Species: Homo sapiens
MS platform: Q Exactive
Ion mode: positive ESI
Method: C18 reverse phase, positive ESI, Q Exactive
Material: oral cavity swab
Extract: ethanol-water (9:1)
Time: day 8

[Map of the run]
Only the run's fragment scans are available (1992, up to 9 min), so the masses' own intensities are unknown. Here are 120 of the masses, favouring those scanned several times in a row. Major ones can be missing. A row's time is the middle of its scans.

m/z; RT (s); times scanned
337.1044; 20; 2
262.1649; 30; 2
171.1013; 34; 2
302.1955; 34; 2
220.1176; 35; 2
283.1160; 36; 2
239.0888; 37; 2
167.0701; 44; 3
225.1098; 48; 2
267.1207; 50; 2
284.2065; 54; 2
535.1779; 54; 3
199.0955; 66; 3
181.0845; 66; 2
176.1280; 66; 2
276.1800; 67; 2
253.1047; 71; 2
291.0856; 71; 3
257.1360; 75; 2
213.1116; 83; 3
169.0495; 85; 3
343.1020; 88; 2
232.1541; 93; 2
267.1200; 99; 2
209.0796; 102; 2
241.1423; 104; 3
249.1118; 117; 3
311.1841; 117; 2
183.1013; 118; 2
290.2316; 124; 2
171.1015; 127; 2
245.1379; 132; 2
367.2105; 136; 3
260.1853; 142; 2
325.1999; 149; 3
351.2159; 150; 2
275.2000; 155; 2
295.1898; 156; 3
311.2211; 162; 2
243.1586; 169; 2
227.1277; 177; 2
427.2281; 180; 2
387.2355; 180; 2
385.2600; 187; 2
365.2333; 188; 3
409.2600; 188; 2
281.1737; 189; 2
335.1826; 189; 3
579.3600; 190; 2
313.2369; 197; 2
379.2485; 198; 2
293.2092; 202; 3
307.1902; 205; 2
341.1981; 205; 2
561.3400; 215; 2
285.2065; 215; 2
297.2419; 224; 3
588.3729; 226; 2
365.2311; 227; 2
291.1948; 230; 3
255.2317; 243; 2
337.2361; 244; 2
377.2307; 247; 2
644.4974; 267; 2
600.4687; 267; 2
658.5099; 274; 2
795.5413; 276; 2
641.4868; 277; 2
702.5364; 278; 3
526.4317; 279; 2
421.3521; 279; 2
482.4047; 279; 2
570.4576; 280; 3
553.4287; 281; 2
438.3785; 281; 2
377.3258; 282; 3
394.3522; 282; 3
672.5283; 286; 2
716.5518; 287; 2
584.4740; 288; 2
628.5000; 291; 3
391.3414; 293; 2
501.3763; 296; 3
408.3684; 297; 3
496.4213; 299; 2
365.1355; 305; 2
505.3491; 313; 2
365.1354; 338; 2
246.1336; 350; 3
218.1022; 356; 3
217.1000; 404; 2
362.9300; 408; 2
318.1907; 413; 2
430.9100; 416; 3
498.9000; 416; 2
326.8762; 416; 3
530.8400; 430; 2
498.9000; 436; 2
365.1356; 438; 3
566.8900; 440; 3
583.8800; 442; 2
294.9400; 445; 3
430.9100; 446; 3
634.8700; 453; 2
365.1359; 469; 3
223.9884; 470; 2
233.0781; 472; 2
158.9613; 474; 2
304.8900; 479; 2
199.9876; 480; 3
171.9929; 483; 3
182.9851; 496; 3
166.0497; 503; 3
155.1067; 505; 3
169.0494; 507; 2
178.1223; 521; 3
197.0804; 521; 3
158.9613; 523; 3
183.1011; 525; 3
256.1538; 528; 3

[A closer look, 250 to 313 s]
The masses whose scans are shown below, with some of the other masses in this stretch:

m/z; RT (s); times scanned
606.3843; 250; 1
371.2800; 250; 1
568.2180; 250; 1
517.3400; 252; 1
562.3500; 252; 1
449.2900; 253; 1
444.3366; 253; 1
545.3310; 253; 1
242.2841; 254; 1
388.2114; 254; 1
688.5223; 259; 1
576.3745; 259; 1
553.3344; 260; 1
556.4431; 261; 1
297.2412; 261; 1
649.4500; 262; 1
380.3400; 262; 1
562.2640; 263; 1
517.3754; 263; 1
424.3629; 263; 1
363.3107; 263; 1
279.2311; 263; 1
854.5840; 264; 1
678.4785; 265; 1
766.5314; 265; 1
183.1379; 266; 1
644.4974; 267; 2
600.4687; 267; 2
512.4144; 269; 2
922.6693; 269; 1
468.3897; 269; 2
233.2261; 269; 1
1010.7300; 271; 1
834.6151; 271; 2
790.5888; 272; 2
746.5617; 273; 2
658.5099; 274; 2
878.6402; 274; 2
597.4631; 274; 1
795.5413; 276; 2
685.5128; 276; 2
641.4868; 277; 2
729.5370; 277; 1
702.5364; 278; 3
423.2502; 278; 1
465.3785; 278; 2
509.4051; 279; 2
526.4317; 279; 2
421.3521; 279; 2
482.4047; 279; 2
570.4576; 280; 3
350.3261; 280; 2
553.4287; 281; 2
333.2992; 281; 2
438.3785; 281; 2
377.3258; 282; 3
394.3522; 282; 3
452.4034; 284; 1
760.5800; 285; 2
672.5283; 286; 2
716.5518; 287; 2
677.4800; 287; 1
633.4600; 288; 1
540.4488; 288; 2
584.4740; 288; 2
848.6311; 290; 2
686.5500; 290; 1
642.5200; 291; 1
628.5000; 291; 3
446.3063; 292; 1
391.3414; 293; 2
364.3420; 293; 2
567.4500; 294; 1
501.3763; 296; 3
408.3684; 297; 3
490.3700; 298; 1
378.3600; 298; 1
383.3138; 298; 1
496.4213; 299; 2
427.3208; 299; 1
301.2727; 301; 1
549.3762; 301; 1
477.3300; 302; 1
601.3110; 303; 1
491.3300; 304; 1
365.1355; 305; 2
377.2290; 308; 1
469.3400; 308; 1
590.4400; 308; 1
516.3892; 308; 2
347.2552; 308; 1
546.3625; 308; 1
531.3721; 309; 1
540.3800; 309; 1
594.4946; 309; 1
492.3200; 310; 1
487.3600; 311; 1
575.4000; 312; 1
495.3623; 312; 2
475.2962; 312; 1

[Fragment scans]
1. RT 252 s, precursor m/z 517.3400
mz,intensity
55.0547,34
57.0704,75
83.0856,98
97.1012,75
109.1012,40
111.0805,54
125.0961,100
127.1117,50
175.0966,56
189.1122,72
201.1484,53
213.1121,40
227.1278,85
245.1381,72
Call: Tentative composition C27H49O9+.
Peak assignments: 245.1381: C12H21O5+ | 227.1278: C12H19O4+ | 213.1121: C11H17O4+ | 201.1484: C11H21O3+ | 189.1122: C9H17O4+ | 175.0966: C8H15O4+ | 127.1117: C8H15O+ | 111.0805: C7H11O+ | 109.1012: C8H13+ | 97.1012: C7H13+ | 83.0856: C6H11+ | 57.0704: C4H9+ | 55.0547: C4H7+

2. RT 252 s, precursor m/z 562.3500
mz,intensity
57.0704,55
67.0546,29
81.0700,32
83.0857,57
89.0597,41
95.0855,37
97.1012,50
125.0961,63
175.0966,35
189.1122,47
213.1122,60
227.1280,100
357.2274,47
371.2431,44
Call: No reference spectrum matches. Candidate ion formulas, none certain: C28H53NO8P+ 0.30. Low-mass fragments fit 97.1012 C7H13+, 95.0855 C7H11+, 89.0597 C4H9O2+, 83.0857 C6H11+, 81.0700 C6H9+, 67.0546 C5H7+, 57.0704 C4H9+. Often a marker: 89.0597 (polyethylene glycol unit); isomers are possible.

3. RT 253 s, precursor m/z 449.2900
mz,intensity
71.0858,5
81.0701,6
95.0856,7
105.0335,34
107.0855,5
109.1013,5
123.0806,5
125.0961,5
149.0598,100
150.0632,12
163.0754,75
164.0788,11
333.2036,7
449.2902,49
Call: Tentative composition C24H42NaO6+. Estimated probability 0.56.
Peak assignments: 449.2902: C24H42NaO6+ precursor | 333.2036: C18H30NaO4+ | 163.0754: C10H11O2+ | 149.0598: C9H9O2+ | 109.1013: C8H13+ | 107.0855: C8H11+ | 105.0335: C7H5O+ | 95.0856: C7H11+ | 81.0701: C6H9+ | 71.0858: C5H11+

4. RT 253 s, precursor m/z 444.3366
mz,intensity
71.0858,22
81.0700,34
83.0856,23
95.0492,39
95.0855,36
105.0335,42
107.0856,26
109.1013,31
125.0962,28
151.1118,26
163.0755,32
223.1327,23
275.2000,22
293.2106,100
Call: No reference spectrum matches. No formula scored well. Low-mass fragments fit 109.1013 C8H13+, 107.0856 C8H11+, 95.0855 C7H11+, 83.0856 C6H11+, 81.0700 C6H9+, 71.0858 C5H11+.

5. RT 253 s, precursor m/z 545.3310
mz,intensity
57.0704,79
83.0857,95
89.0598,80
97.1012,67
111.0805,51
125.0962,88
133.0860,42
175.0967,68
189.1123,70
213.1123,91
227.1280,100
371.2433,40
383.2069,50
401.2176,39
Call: Tentative composition C28H49O10+.
Peak assignments: 401.2176: C20H33O8+ | 383.2069: C20H31O7+ | 371.2433: C20H35O6+ | 227.1280: C12H19O4+ | 213.1123: C11H17O4+ | 189.1123: C9H17O4+ | 175.0967: C8H15O4+ | 111.0805: C7H11O+ | 97.1012: C7H13+ | 89.0598: C4H9O2+ | 83.0857: C6H11+ | 57.0704: C4H9+

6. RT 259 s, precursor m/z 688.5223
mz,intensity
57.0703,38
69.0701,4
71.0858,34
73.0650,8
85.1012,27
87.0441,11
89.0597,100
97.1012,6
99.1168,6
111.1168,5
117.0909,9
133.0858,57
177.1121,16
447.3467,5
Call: [M+NH4]+ of C34H70O12; a weak lead is CCCCCCCCCCCCOCCOCCOCCOCCOCCOCCOCCOCCOCCOCCOCCO or something close to it. Estimated probability 0.57.
Peak assignments: 177.1121: C8H17O4+ | 117.0909: C6H13O2+ | 111.1168: C8H15+ | 99.1168: C7H15+ | 97.1012: C7H13+ | 89.0597: C4H9O2+ | 87.0441: C4H7O2+ | 85.1012: C6H13+ | 73.0650: C4H9O+ | 71.0858: C5H11+ | 69.0701: C5H9+ | 57.0703: C4H9+

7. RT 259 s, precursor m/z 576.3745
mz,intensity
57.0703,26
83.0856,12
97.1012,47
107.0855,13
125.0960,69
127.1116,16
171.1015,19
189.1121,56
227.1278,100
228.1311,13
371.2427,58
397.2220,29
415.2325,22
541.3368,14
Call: Tentative composition C29H54NO10+.
Peak assignments: 541.3368: C29H49O9+ | 415.2325: C21H35O8+ | 371.2427: C20H35O6+ | 227.1278: C12H19O4+ | 189.1121: C9H17O4+ | 171.1015: C9H15O3+ | 127.1116: C8H15O+ | 107.0855: C8H11+ | 97.1012: C7H13+ | 83.0856: C6H11+ | 57.0703: C4H9+

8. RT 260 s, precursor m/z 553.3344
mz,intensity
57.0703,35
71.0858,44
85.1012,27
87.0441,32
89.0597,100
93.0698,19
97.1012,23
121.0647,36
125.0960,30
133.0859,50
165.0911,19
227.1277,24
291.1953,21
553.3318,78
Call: Tentative composition C28H50NaO9+.
Peak assignments: 553.3318: C28H50NaO9+ precursor | 291.1953: C18H27O3+ | 227.1277: C12H19O4+ | 165.0911: C10H13O2+ | 121.0647: C8H9O+ | 97.1012: C7H13+ | 93.0698: C7H9+ | 89.0597: C4H9O2+ | 87.0441: C4H7O2+ | 85.1012: C6H13+ | 71.0858: C5H11+ | 57.0703: C4H9+

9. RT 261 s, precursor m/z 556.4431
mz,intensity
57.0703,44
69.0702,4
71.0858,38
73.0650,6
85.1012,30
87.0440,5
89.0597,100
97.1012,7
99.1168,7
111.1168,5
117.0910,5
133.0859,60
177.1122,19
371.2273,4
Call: Likely Octaethylene glycol monododecyl ether, CCCCCCCCCCCCOCCOCCOCCOCCOCCOCCOCCOCCO or a close isomer (C28H58O9, [M+NH4]+). Estimated probability 0.73.
Peak assignments: 371.2273: C16H35O9+ | 177.1122: C8H17O4+ | 117.0910: C6H13O2+ | 111.1168: C8H15+ | 99.1168: C7H15+ | 97.1012: C7H13+ | 89.0597: C4H9O2+ | 87.0440: C4H7O2+ | 85.1012: C6H13+ | 73.0650: C4H9O+ | 71.0858: C5H11+ | 69.0702: C5H9+ | 57.0703: C4H9+

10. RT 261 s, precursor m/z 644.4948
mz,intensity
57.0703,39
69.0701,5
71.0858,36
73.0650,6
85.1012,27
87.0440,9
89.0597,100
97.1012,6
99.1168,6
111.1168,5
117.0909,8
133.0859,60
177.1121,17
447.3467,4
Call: [M+NH4]+ of C32H66O11; a weak lead is CCCCCCCCCCCCOCCOCCOCCOCCOCCOCCOCCOCCOCCOCCO or something close to it. Estimated probability 0.54. Likely class: Organooxygen compounds.
Peak assignments: 177.1121: C8H17O4+ | 117.0909: C6H13O2+ | 111.1168: C8H15+ | 99.1168: C7H15+ | 97.1012: C7H13+ | 89.0597: C4H9O2+ | 87.0440: C4H7O2+ | 85.1012: C6H13+ | 73.0650: C4H9O+ | 71.0858: C5H11+ | 69.0701: C5H9+ | 57.0703: C4H9+

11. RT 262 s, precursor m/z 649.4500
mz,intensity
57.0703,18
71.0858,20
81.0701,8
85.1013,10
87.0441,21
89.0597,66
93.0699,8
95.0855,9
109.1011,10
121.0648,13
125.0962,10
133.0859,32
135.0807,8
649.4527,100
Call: Tentative composition C32H66NaO11+. This ion alone may not settle the call. Estimated probability 0.57.
Peak assignments: 649.4527: C32H66NaO11+ precursor | 121.0648: C8H9O+ | 109.1011: C8H13+ | 95.0855: C7H11+ | 93.0699: C7H9+ | 89.0597: C4H9O2+ | 87.0441: C4H7O2+ | 85.1013: C6H13+ | 81.0701: C6H9+ | 71.0858: C5H11+ | 57.0703: C4H9+

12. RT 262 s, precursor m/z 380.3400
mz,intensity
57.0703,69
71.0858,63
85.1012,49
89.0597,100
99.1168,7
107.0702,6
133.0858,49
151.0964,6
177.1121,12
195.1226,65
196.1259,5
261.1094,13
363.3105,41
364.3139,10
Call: [M+NH4]+ of C20H42O5; a weak lead is 3,6,9,12-Tetraoxatetracosan-1-ol, CCCCCCCCCCCCOCCOCCOCCOCCO or something close to it. Estimated probability 0.57. Likely class: Organooxygen compounds.
Peak assignments: 363.3105: C20H43O5+ | 195.1226: C8H19O5+ | 151.0964: C6H15O4+ | 107.0702: C4H11O3+ | 99.1168: C7H15+ | 85.1012: C6H13+ | 71.0858: C5H11+ | 57.0703: C4H9+

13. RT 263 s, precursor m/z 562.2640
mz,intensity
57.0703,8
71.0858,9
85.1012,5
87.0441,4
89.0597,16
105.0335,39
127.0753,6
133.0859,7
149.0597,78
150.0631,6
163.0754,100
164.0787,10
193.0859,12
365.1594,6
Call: C29H40NO10+; most likely C29H36O10 as [M+NH4]+. No structure assigned. Estimated probability 0.88. Likely class: Benzene and substituted derivatives.
Peak assignments: 365.1594: C19H25O7+ | 193.0859: C11H13O3+ | 163.0754: C10H11O2+ | 149.0597: C9H9O2+ | 127.0753: C7H11O2+ | 105.0335: C7H5O+ | 89.0597: C4H9O2+ | 87.0441: C4H7O2+ | 85.1012: C6H13+ | 71.0858: C5H11+ | 57.0703: C4H9+

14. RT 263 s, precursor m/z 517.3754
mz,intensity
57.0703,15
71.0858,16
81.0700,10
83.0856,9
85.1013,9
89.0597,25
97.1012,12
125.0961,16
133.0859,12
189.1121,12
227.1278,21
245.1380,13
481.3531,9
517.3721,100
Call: Tentative composition C28H53O8+.
Peak assignments: 517.3721: C28H53O8+ precursor | 481.3531: C28H49O6+ | 245.1380: C12H21O5+ | 227.1278: C12H19O4+ | 189.1121: C9H17O4+ | 97.1012: C7H13+ | 85.1013: C6H13+ | 83.0856: C6H11+ | 81.0700: C6H9+ | 71.0858: C5H11+ | 57.0703: C4H9+

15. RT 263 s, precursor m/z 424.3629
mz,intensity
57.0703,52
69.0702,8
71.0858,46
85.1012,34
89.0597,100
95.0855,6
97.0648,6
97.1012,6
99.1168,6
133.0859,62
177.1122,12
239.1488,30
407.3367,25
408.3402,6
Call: [M+NH4]+ of C22H46O6; a weak lead is Laureth-5, CCCCCCCCCCCCOCCOCCOCCOCCOCCO or something close to it. Estimated probability 0.68.
Peak assignments: 407.3367: C22H47O6+ | 239.1488: C10H23O6+ | 99.1168: C7H15+ | 97.1012: C7H13+ | 97.0648: C6H9O+ | 95.0855: C7H11+ | 85.1012: C6H13+ | 71.0858: C5H11+ | 69.0702: C5H9+ | 57.0703: C4H9+

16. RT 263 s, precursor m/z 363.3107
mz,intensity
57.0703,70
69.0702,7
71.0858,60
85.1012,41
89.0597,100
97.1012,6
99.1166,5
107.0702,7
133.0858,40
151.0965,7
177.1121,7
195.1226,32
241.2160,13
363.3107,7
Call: Appears at about the same time as scan 12, and the two masses fit one molecule, C20H42O5, as [M+NH4]+ there and [M+H]+ here. Formula C20H42O5, ion [M+H]+. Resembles 3,6,9,12-Tetraoxatetracosan-1-ol (CCCCCCCCCCCCOCCOCCOCCOCCO) but not peak for peak; possibly an isomer. Chain isomers are possible.
Peak assignments: 363.3107: C20H43O5+ precursor | 195.1226: C8H19O5+ | 151.0965: C6H15O4+ | 107.0702: C4H11O3+ | 99.1166: C7H15+ | 97.1012: C7H13+ | 85.1012: C6H13+ | 71.0858: C5H11+ | 69.0702: C5H9+ | 57.0703: C4H9+

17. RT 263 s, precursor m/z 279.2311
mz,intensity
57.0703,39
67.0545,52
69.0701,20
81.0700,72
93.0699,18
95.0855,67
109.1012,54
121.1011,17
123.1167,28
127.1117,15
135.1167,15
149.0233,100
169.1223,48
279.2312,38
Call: The ion is C18H31O2+. Estimated probability 1.00. Likely class: Fatty Acyls.
Peak assignments: 279.2312: C18H31O2+ precursor | 169.1223: C10H17O2+ | 135.1167: C10H15+ | 127.1117: C8H15O+ | 123.1167: C9H15+ | 109.1012: C8H13+ | 95.0855: C7H11+ | 93.0699: C7H9+ | 81.0700: C6H9+ | 69.0701: C5H9+ | 67.0545: C5H7+ | 57.0703: C4H9+

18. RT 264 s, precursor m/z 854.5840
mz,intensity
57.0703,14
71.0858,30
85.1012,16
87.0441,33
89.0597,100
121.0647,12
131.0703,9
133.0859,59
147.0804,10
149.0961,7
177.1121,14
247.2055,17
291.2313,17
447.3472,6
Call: [M+NH4]+ of C43H80O15; a weak lead is CCCCCCCCCc1ccc(OCCOCCOCCOCCOCCOCCOCCOCCOCCOCCOCCOCCOCCOCCO)cc1 or something close to it. Estimated probability 0.52. Likely class: Phenol ethers.
Ranked candidates for C43H80O15 [M+NH4]+: CCCCCCCCCc1ccc(OCCOCCOCCOCCOCCOCCOCCOCCOCCOCCOCCOCCOCCOCCO)cc1 (0.33) | CCC(C)CCC(CC)c1ccc(OCCOCCOCCOCCOCCOCCOCCOCCOCCOCCOCCOCCOCCOCCO)cc1 (0.06) | CCCCCCC(C)(C)c1ccc(OCCOCCOCCOCCOCCOCCOCCOCCOCCOCCOCCOCCOCCOCCO)cc1 (0.04) | other (0.57)
Peak assignments: 447.3472: C28H47O4+ | 291.2313: C19H31O2+ | 247.2055: C17H27O+ | 177.1121: C8H17O4+ | 147.0804: C10H11O+ | 131.0703: C6H11O3+ | 121.0647: C8H9O+ | 89.0597: C4H9O2+ | 87.0441: C4H7O2+ | 85.1012: C6H13+ | 71.0858: C5H11+ | 57.0703: C4H9+

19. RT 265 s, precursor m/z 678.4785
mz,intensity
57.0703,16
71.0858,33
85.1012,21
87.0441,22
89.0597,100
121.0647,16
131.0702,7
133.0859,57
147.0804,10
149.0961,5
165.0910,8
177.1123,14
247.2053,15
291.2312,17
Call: [M+NH4]+ of C35H64O11; a weak lead is CCCCCCCCCc1ccc(OCCOCCOCCOCCOCCOCCOCCOCCOCCOCCO)cc1 or something close to it. Estimated probability 0.52.
Ranked candidates for C35H64O11 [M+NH4]+: CCCCCCCCCc1ccc(OCCOCCOCCOCCOCCOCCOCCOCCOCCOCCO)cc1 (0.17) | CCCCCCC(C)(C)c1ccc(OCCOCCOCCOCCOCCOCCOCCOCCOCCOCCO)cc1 (0.14) | CC(C)CC(C)CC(C)c1ccc(OCCOCCOCCOCCOCCOCCOCCOCCOCCOCCO)cc1 (0.06) | other (0.63)
Peak assignments: 291.2312: C19H31O2+ | 247.2053: C17H27O+ | 177.1123: C8H17O4+ | 165.0910: C10H13O2+ | 147.0804: C10H11O+ | 131.0702: C6H11O3+ | 121.0647: C8H9O+ | 89.0597: C4H9O2+ | 87.0441: C4H7O2+ | 85.1012: C6H13+ | 71.0858: C5H11+ | 57.0703: C4H9+

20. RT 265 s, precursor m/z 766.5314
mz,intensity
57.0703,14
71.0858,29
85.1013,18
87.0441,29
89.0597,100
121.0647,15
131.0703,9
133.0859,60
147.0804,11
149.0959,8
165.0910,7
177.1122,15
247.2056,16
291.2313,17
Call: [M+NH4]+ of C39H72O13; a weak lead is CCCCCCCCCc1ccc(OCCOCCOCCOCCOCCOCCOCCOCCOCCOCCOCCOCCO)cc1 or something close to it. Estimated probability 0.52.
Ranked candidates for C39H72O13 [M+NH4]+: CCCCCCCCCc1ccc(OCCOCCOCCOCCOCCOCCOCCOCCOCCOCCOCCOCCO)cc1 (0.33) | CCCCCCC(C)(C)c1ccc(OCCOCCOCCOCCOCCOCCOCCOCCOCCOCCOCCOCCO)cc1 (0.04) | other (0.63)
Peak assignments: 291.2313: C19H31O2+ | 247.2056: C17H27O+ | 177.1122: C8H17O4+ | 165.0910: C10H13O2+ | 147.0804: C10H11O+ | 131.0703: C6H11O3+ | 121.0647: C8H9O+ | 89.0597: C4H9O2+ | 87.0441: C4H7O2+ | 85.1013: C6H13+ | 71.0858: C5H11+ | 57.0703: C4H9+

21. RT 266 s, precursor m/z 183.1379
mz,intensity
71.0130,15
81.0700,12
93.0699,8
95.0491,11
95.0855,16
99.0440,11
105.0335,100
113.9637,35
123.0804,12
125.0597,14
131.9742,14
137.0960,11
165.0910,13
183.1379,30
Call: C11H19O2+; most likely C11H18O2 as [M+H]+. No structure assigned. Much of the strong signal is not assigned to this ion.

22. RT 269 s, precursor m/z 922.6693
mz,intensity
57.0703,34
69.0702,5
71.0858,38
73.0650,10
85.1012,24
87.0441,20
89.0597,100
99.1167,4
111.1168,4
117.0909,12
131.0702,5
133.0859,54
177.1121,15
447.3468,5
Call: [M+NH4]+ of C45H92O17; a weak lead is CCCCCCCCCCCCCOCCOCCOCCOCCOCCOCCOCCOCCOCCOCCOCCOCCOCCOCCOCCOCCO or something close to it. Estimated probability 0.51.
Ranked candidates for C45H92O17 [M+NH4]+: CCCCCCCCCCCCCOCCOCCOCCOCCOCCOCCOCCOCCOCCOCCOCCOCCOCCOCCOCCOCCO (0.33) | CC(C)CCCCCCCCCCOCCOCCOCCOCCOCCOCCOCCOCCOCCOCCOCCOCCOCCOCCOCCOCCO (0.09) | other (0.58)
Peak assignments: 447.3468: C28H47O4+ | 177.1121: C8H17O4+ | 131.0702: C6H11O3+ | 117.0909: C6H13O2+ | 111.1168: C8H15+ | 89.0597: C4H9O2+ | 87.0441: C4H7O2+ | 85.1012: C6H13+ | 73.0650: C4H9O+ | 71.0858: C5H11+ | 69.0702: C5H9+ | 57.0703: C4H9+

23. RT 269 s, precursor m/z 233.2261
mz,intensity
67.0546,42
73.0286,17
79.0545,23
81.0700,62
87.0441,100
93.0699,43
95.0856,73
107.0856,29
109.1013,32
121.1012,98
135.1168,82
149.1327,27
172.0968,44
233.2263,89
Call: The ion is C17H29+. Estimated probability 1.00.
Ranked candidates for C17H30O [M+H-H2O]+: heptadeca-7,9,12-trien-6-ol, CCCCC=CCC=CC=CC(O)CCCCC (0.11) | C=CCCCCCC(O)C=CC=CCCCCC (in silico) (0.04) | other (0.85)
Peak assignments: 233.2263: C17H29+ precursor | 149.1327: C11H17+ | 135.1168: C10H15+ | 109.1013: C8H13+ | 107.0856: C8H11+ | 95.0856: C7H11+ | 93.0699: C7H9+ | 81.0700: C6H9+ | 79.0545: C6H7+ | 67.0546: C5H7+

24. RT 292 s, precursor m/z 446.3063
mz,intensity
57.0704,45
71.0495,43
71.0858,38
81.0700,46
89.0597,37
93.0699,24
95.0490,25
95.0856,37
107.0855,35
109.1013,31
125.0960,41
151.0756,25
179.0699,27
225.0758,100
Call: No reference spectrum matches. No formula scored well. Low-mass fragments fit 109.1013 C8H13+, 107.0855 C8H11+, 95.0856 C7H11+, 93.0699 C7H9+, 89.0597 C4H9O2+, 81.0700 C6H9+, 71.0858 C5H11+, 71.0495 C4H7O+, 57.0704 C4H9+. Often a marker: 89.0597 (polyethylene glycol unit); isomers are possible.

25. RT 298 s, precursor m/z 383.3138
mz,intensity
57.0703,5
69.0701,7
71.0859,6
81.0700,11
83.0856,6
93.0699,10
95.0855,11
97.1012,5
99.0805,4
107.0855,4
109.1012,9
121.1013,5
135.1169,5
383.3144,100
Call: The ion is C23H43O4+. Estimated probability 0.98.
Ranked candidates for C23H42O4 [M+H]+: [(E,2S)-2-hydroxy-4-oxohenicos-12-enyl] acetate, CCCCCCCCC=CCCCCCCCC(=O)CC(O)COC(C)=O (0.10) | other (0.90)
Peak assignments: 383.3144: C23H43O4+ precursor | 135.1169: C10H15+ | 109.1012: C8H13+ | 107.0855: C8H11+ | 99.0805: C6H11O+ | 97.1012: C7H13+ | 95.0855: C7H11+ | 93.0699: C7H9+ | 83.0856: C6H11+ | 81.0700: C6H9+ | 71.0859: C5H11+ | 69.0701: C5H9+ | 57.0703: C4H9+

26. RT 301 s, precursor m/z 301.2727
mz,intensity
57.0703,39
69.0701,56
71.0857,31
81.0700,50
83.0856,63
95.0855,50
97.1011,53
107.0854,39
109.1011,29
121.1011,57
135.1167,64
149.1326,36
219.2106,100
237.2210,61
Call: C18H37O3+; most likely C18H36O3 as [M+H]+. No structure assigned. Estimated probability 0.99. Likely class: Fatty Acyls.
Ranked candidates for C18H36O3 [M+H]+: ethyl 10-hydroxyhexadecanoate, CCCCCCC(O)CCCCCCCCC(=O)OCC (0.09) | ethyl 9-hydroxyhexadecanoate, CCCCCCCC(O)CCCCCCCC(=O)OCC (0.05) | other (0.86)
Peak assignments: 237.2210: C16H29O+ | 219.2106: C16H27+ | 149.1326: C11H17+ | 135.1167: C10H15+ | 109.1011: C8H13+ | 107.0854: C8H11+ | 97.1011: C7H13+ | 95.0855: C7H11+ | 83.0856: C6H11+ | 81.0700: C6H9+ | 71.0857: C5H11+ | 69.0701: C5H9+ | 57.0703: C4H9+

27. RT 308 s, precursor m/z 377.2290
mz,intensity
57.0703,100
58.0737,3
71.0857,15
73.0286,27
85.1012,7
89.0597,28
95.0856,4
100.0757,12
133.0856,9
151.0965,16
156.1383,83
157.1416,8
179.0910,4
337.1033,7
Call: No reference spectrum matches. Candidate ion formulas, none certain: C17H33N2O7+ 0.13. Low-mass fragments fit 89.0597 C4H9O2+, 85.1012 C6H13+, 73.0286 C3H5O2+, 71.0857 C5H11+, 57.0703 C4H9+. Often a marker: 89.0597 (polyethylene glycol unit); isomers are possible.

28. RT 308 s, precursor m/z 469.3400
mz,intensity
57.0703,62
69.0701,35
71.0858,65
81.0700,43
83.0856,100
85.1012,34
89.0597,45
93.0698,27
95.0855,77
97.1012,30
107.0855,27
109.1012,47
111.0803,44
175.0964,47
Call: Tentatively the lipid FA 18:1 amide of tryptophan (C29H44N2O3, [M+H]+). A better scan would help confirm this. Estimated probability 0.51.
Peak assignments: 111.0803: C7H11O+ | 109.1012: C8H13+ | 107.0855: C8H11+ | 97.1012: C7H13+ | 95.0855: C7H11+ | 93.0698: C7H9+ | 85.1012: C6H13+ | 83.0856: C6H11+ | 81.0700: C6H9+ | 71.0858: C5H11+ | 69.0701: C5H9+ | 57.0703: C4H9+

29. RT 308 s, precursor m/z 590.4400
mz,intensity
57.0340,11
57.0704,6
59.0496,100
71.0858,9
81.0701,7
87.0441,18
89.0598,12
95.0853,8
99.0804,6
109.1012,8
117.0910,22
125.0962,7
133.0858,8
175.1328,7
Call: Tentative composition C33H61NNaO6+. This ion alone may not settle the call. Estimated probability 0.69.
Peak assignments: 175.1328: C9H19O3+ | 117.0910: C6H13O2+ | 109.1012: C8H13+ | 99.0804: C6H11O+ | 95.0853: C7H11+ | 87.0441: C4H7O2+ | 81.0701: C6H9+ | 71.0858: C5H11+ | 59.0496: C3H7O+ | 57.0704: C4H9+ | 57.0340: C3H5O+

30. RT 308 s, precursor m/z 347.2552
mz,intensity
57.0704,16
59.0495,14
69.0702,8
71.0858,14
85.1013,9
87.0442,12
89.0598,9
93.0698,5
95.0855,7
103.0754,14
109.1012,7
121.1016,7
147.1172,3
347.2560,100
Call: Tentative composition C20H36NaO3+. This ion alone may not settle the call. Estimated probability 0.90.
Peak assignments: 347.2560: C20H36NaO3+ precursor | 147.1172: C11H15+ | 109.1012: C8H13+ | 103.0754: C5H11O2+ | 95.0855: C7H11+ | 93.0698: C7H9+ | 87.0442: C4H7O2+ | 85.1013: C6H13+ | 71.0858: C5H11+ | 69.0702: C5H9+ | 59.0495: C3H7O+ | 57.0704: C4H9+

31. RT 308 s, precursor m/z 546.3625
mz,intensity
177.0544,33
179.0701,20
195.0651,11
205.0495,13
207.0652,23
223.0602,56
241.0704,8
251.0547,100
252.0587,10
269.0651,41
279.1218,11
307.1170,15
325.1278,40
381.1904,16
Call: C28H52NO9+; most likely C28H48O9 as [M+NH4]+. No structure assigned. Estimated probability 0.87.
Peak assignments: 279.1218: C15H19O5+ | 269.0651: C12H13O7+ | 251.0547: C12H11O6+ | 241.0704: C11H13O6+ | 223.0602: C11H11O5+ | 207.0652: C11H11O4+ | 205.0495: C11H9O4+ | 195.0651: C10H11O4+ | 179.0701: C10H11O3+ | 177.0544: C10H9O3+

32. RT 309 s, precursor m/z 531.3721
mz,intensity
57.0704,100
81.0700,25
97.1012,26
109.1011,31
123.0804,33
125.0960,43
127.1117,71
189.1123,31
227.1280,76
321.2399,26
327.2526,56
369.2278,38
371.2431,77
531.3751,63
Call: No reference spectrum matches. No formula scored well. Low-mass fragments fit 109.1011 C8H13+, 97.1012 C7H13+, 81.0700 C6H9+, 57.0704 C4H9+.

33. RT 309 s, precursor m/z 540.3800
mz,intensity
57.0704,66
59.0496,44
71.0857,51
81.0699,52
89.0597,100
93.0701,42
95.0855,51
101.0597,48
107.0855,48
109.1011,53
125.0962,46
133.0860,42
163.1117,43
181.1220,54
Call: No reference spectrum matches. No formula scored well. Low-mass fragments fit 109.1011 C8H13+, 107.0855 C8H11+, 95.0855 C7H11+, 93.0701 C7H9+, 89.0597 C4H9O2+, 81.0699 C6H9+, 71.0857 C5H11+, 59.0496 C3H7O+, 57.0704 C4H9+. Often a marker: 89.0597 (polyethylene glycol unit); isomers are possible.

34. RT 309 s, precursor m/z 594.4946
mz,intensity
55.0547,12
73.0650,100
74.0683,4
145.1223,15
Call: Tentative composition C32H68NO8+. Estimated probability 0.52.
Ranked candidates for C32H64O8 [M+NH4]+: 1,6,11,16,21,26,31,36-octaoxacyclotetracontane, C1CCOCCCCOCCCCOCCCCOCCCCOCCCCOCCCCOCCCCOC1 (0.32) | other (0.68)
Peak assignments: 145.1223: C8H17O2+ | 73.0650: C4H9O+ | 55.0547: C4H7+

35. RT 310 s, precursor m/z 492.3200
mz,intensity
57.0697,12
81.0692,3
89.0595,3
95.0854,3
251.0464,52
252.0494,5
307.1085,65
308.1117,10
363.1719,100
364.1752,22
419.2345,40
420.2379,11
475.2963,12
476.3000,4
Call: Tentatively bis(2,4-ditert-butylphenyl) hydrogen phosphate, CC(C)(C)c1ccc(OP(=O)(O)Oc2ccc(C(C)(C)C)cc2C(C)(C)C)c(C(C)(C)C)c1 (C28H43O4P, [M+NH4]+). Estimated probability 0.63.
Ranked candidates for C28H43O4P [M+NH4]+: bis(2,4-ditert-butylphenyl) hydrogen phosphate, CC(C)(C)c1ccc(OP(=O)(O)Oc2ccc(C(C)(C)C)cc2C(C)(C)C)c(C(C)(C)C)c1 (0.63) | bis(2,6-ditert-butylphenyl) hydrogen phosphate, CC(C)(C)c1cccc(C(C)(C)C)c1OP(=O)(O)Oc1c(C(C)(C)C)cccc1C(C)(C)C (0.04) | bis(3,5-ditert-butylphenyl) hydrogen phosphate, CC(C)(C)c1cc(OP(=O)(O)Oc2cc(C(C)(C)C)cc(C(C)(C)C)c2)cc(C(C)(C)C)c1 (0.03) | other (0.30)
Peak assignments: 475.2963: C28H44O4P+ | 419.2345: C24H36O4P+ | 363.1719: C20H28O4P+ | 307.1085: C16H20O4P+ | 251.0464: C12H12O4P+ | 57.0697: C4H9+

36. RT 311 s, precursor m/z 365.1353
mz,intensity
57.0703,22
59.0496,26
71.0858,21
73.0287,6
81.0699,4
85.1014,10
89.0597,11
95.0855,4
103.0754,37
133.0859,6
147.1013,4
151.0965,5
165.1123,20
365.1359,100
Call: Tentative composition C20H22NaO5+. The call may need more than this one scan. Estimated probability 0.60.
Peak assignments: 365.1359: C20H22NaO5+ precursor | 151.0965: C6H15O4+ | 147.1013: C7H15O3+ | 103.0754: C5H11O2+ | 95.0855: C7H11+ | 85.1014: C6H13+ | 81.0699: C6H9+ | 73.0287: C3H5O2+ | 71.0858: C5H11+ | 59.0496: C3H7O+ | 57.0703: C4H9+

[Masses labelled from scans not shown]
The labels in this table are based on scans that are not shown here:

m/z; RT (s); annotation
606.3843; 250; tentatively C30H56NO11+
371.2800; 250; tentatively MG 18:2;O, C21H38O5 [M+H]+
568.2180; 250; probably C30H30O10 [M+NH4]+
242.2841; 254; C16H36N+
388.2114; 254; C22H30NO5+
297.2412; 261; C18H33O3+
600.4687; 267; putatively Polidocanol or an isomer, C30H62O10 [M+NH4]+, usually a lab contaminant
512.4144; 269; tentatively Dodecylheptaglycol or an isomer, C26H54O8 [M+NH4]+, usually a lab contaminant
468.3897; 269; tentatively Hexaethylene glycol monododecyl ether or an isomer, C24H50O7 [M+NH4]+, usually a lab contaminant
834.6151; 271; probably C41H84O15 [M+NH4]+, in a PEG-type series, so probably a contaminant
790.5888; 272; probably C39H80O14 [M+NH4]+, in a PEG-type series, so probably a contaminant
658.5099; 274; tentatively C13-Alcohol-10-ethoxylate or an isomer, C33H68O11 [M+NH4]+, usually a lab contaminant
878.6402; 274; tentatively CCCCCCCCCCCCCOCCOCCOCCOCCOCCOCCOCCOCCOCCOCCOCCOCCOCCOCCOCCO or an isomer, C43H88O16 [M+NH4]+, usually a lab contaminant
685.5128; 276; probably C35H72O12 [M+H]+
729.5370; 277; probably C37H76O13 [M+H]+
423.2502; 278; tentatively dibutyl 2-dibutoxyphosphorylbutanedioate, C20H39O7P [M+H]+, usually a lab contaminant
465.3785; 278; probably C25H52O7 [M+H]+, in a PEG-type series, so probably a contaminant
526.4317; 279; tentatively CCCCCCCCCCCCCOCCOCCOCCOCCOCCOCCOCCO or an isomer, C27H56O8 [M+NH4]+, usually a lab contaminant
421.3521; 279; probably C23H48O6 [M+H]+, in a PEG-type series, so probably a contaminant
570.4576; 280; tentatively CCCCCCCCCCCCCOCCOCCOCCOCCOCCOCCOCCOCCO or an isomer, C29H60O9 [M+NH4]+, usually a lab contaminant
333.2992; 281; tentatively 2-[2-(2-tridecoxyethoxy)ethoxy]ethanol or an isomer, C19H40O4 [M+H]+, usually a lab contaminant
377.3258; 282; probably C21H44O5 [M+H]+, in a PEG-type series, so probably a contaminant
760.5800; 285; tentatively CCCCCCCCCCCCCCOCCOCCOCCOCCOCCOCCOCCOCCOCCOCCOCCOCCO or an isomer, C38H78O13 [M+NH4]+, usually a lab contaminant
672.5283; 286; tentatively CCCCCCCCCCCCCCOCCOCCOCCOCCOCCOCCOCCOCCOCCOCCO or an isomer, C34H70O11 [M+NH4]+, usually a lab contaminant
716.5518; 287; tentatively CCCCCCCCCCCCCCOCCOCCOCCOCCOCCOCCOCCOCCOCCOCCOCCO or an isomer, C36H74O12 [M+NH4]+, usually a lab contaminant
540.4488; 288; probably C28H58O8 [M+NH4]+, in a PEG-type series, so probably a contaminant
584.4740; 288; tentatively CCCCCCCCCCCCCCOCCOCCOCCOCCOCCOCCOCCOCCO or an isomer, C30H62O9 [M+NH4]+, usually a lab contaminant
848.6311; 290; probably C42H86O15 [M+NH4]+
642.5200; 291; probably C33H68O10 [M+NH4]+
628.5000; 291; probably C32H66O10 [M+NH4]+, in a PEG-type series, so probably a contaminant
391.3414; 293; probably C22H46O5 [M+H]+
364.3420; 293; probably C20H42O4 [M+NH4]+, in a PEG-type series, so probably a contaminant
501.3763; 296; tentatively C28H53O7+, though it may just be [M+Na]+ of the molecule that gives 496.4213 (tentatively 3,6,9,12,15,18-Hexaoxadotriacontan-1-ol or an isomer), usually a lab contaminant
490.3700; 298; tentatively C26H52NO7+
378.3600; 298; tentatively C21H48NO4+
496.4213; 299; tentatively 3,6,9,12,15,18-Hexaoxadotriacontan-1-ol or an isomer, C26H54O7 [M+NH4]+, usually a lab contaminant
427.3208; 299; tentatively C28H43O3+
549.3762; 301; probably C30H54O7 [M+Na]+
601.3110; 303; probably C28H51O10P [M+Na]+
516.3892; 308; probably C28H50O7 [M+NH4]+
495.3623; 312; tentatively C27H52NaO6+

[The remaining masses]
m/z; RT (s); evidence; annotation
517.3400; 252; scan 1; tentatively C27H49O9+
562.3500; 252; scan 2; unknown
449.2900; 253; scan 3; tentatively C24H42NaO6+
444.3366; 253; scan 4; unknown
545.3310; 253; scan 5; tentatively C28H49O10+
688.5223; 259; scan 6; tentatively CCCCCCCCCCCCOCCOCCOCCOCCOCCOCCOCCOCCOCCOCCOCCO or an isomer, C34H70O12 [M+NH4]+, usually a lab contaminant
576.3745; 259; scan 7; tentatively C29H54NO10+
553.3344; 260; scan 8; tentatively C28H50NaO9+
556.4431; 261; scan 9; likely Octaethylene glycol monododecyl ether or an isomer, C28H58O9 [M+NH4]+, usually a lab contaminant
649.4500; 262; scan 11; tentatively C32H66NaO11+
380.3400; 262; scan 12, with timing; probably [M+NH4]+ of the molecule that gives 363.3107 (tentatively 3,6,9,12-Tetraoxatetracosan-1-ol or an isomer), usually a lab contaminant
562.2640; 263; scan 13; probably C29H36O10 [M+NH4]+
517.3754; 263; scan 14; tentatively C28H53O8+
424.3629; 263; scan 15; tentatively Laureth-5 or an isomer, C22H46O6 [M+NH4]+, usually a lab contaminant
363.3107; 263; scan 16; tentatively 3,6,9,12-Tetraoxatetracosan-1-ol or an isomer, C20H42O5 [M+H]+, usually a lab contaminant
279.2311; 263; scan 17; C18H31O2+
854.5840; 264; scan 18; tentatively CCCCCCCCCc1ccc(OCCOCCOCCOCCOCCOCCOCCOCCOCCOCCOCCOCCOCCOCCO)cc1 or an isomer, C43H80O15 [M+NH4]+, usually a lab contaminant
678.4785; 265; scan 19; tentatively CCCCCCCCCc1ccc(OCCOCCOCCOCCOCCOCCOCCOCCOCCOCCO)cc1 or an isomer, C35H64O11 [M+NH4]+, usually a lab contaminant
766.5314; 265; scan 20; tentatively CCCCCCCCCc1ccc(OCCOCCOCCOCCOCCOCCOCCOCCOCCOCCOCCOCCO)cc1 or an isomer, C39H72O13 [M+NH4]+, usually a lab contaminant
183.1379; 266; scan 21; probably C11H18O2 [M+H]+ (the spectrum may be mixed)
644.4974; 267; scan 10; tentatively CCCCCCCCCCCCOCCOCCOCCOCCOCCOCCOCCOCCOCCOCCO or an isomer, C32H66O11 [M+NH4]+, usually a lab contaminant
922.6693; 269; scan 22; tentatively CCCCCCCCCCCCCOCCOCCOCCOCCOCCOCCOCCOCCOCCOCCOCCOCCOCCOCCOCCOCCO or an isomer, C45H92O17 [M+NH4]+, usually a lab contaminant
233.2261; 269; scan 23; C17H29+
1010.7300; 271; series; likely an ethoxylated polymer, in a series with steps of C2H4O
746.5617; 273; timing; probably [M+NH4]+ of the molecule that gives 729.5370 (C37H76O13)
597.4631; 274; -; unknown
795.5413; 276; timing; probably [M+Na]+ of the molecule that gives 790.5888 (C39H80O14), in a PEG-type series, so probably a contaminant
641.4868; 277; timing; probably [M+H]+ of the molecule that gives 658.5099 (tentatively C13-Alcohol-10-ethoxylate or an isomer), usually a lab contaminant
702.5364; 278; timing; probably [M+NH4]+ of the molecule that gives 685.5128 (C35H72O12)
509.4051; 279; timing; probably [M+H]+ of the molecule that gives 526.4317 (tentatively CCCCCCCCCCCCCOCCOCCOCCOCCOCCOCCOCCO or an isomer), usually a lab contaminant
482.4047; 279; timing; probably [M+NH4]+ of the molecule that gives 465.3785 (C25H52O7), in a PEG-type series, so probably a contaminant
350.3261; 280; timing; probably [M+NH4]+ of the molecule that gives 333.2992 (tentatively 2-[2-(2-tridecoxyethoxy)ethoxy]ethanol or an isomer), usually a lab contaminant
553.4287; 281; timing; probably [M+H]+ of the molecule that gives 570.4576 (tentatively CCCCCCCCCCCCCOCCOCCOCCOCCOCCOCCOCCOCCO or an isomer), usually a lab contaminant
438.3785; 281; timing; probably [M+NH4]+ of the molecule that gives 421.3521 (C23H48O6), in a PEG-type series, so probably a contaminant
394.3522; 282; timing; probably [M+NH4]+ of the molecule that gives 377.3258 (C21H44O5), in a PEG-type series, so probably a contaminant
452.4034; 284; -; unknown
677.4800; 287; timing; probably [M+Na]+ of the molecule that gives 672.5283 (C34H70O11), usually a lab contaminant
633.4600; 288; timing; probably [M+Na]+ of the molecule that gives 628.5000 (C32H66O10), in a PEG-type series, so probably a contaminant
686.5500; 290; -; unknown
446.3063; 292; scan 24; unknown
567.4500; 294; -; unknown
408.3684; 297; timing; probably [M+NH4]+ of the molecule that gives 391.3414 (C22H46O5)
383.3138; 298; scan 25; C23H43O4+
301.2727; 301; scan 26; probably C18H36O3 [M+H]+
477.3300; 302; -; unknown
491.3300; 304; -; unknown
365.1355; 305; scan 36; tentatively C20H22NaO5+
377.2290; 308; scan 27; unknown
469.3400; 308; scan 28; tentatively FA 18:1 amide of tryptophan, C29H44N2O3 [M+H]+
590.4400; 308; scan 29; tentatively C33H61NNaO6+
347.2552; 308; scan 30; tentatively C20H36NaO3+
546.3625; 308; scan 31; probably C28H48O9 [M+NH4]+
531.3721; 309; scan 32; unknown
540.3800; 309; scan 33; unknown
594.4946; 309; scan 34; tentatively C32H68NO8+
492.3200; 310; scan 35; tentatively bis(2,4-ditert-butylphenyl) hydrogen phosphate, C28H43O4P [M+NH4]+, usually a lab contaminant
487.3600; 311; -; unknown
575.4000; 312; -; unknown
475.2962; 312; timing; probably [M+H]+ of the molecule that gives 492.3200 (C28H43O4P), usually a lab contaminant

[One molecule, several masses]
- At 263 s, 2 masses probably come from one molecule, tentatively 3,6,9,12-Tetraoxatetracosan-1-ol or an isomer (C20H42O5), usually a lab contaminant: 363.3107 [M+H]+ and 380.3400 [M+NH4]+.
- At 272 s, 2 masses probably come from one molecule, C39H80O14, in a PEG-type series, so probably a contaminant: 790.5888 [M+NH4]+ and 795.5413 [M+Na]+.
- At 274 s, 2 masses probably come from one molecule, tentatively C13-Alcohol-10-ethoxylate or an isomer (C33H68O11), usually a lab contaminant: 658.5099 [M+NH4]+ and 641.4868 [M+H]+.
- At 276 s, 2 masses probably come from one molecule, C35H72O12: 685.5128 [M+H]+ and 702.5364 [M+NH4]+.
- At 277 s, 2 masses probably come from one molecule, C37H76O13: 729.5370 [M+H]+ and 746.5617 [M+NH4]+.
- At 278 s, 2 masses probably come from one molecule, C25H52O7, in a PEG-type series, so probably a contaminant: 465.3785 [M+H]+ and 482.4047 [M+NH4]+.
- At 279 s, 2 masses probably come from one molecule, tentatively CCCCCCCCCCCCCOCCOCCOCCOCCOCCOCCOCCO or an isomer (C27H56O8), usually a lab contaminant: 526.4317 [M+NH4]+ and 509.4051 [M+H]+.
- At 279 s, 2 masses probably come from one molecule, C23H48O6, in a PEG-type series, so probably a contaminant: 421.3521 [M+H]+ and 438.3785 [M+NH4]+.
- At 280 s, 2 masses probably come from one molecule, tentatively CCCCCCCCCCCCCOCCOCCOCCOCCOCCOCCOCCOCCO or an isomer (C29H60O9), usually a lab contaminant: 570.4576 [M+NH4]+ and 553.4287 [M+H]+.
- At 281 s, 2 masses probably come from one molecule, tentatively 2-[2-(2-tridecoxyethoxy)ethoxy]ethanol or an isomer (C19H40O4), usually a lab contaminant: 333.2992 [M+H]+ and 350.3261 [M+NH4]+.
- At 282 s, 2 masses probably come from one molecule, C21H44O5, in a PEG-type series, so probably a contaminant: 377.3258 [M+H]+ and 394.3522 [M+NH4]+.
- At 286 s, 2 masses probably come from one molecule, tentatively CCCCCCCCCCCCCCOCCOCCOCCOCCOCCOCCOCCOCCOCCOCCO or an isomer (C34H70O11), usually a lab contaminant: 672.5283 [M+NH4]+ and 677.4800 [M+Na]+.
- At 291 s, 2 masses probably come from one molecule, C32H66O10, in a PEG-type series, so probably a contaminant: 628.5000 [M+NH4]+ and 633.4600 [M+Na]+.
- At 293 s, 2 masses probably come from one molecule, C22H46O5: 391.3414 [M+H]+ and 408.3684 [M+NH4]+.
- At 310 s, 2 masses probably come from one molecule, tentatively bis(2,4-ditert-butylphenyl) hydrogen phosphate (C28H43O4P), usually a lab contaminant: 492.3200 [M+NH4]+ and 475.2962 [M+H]+.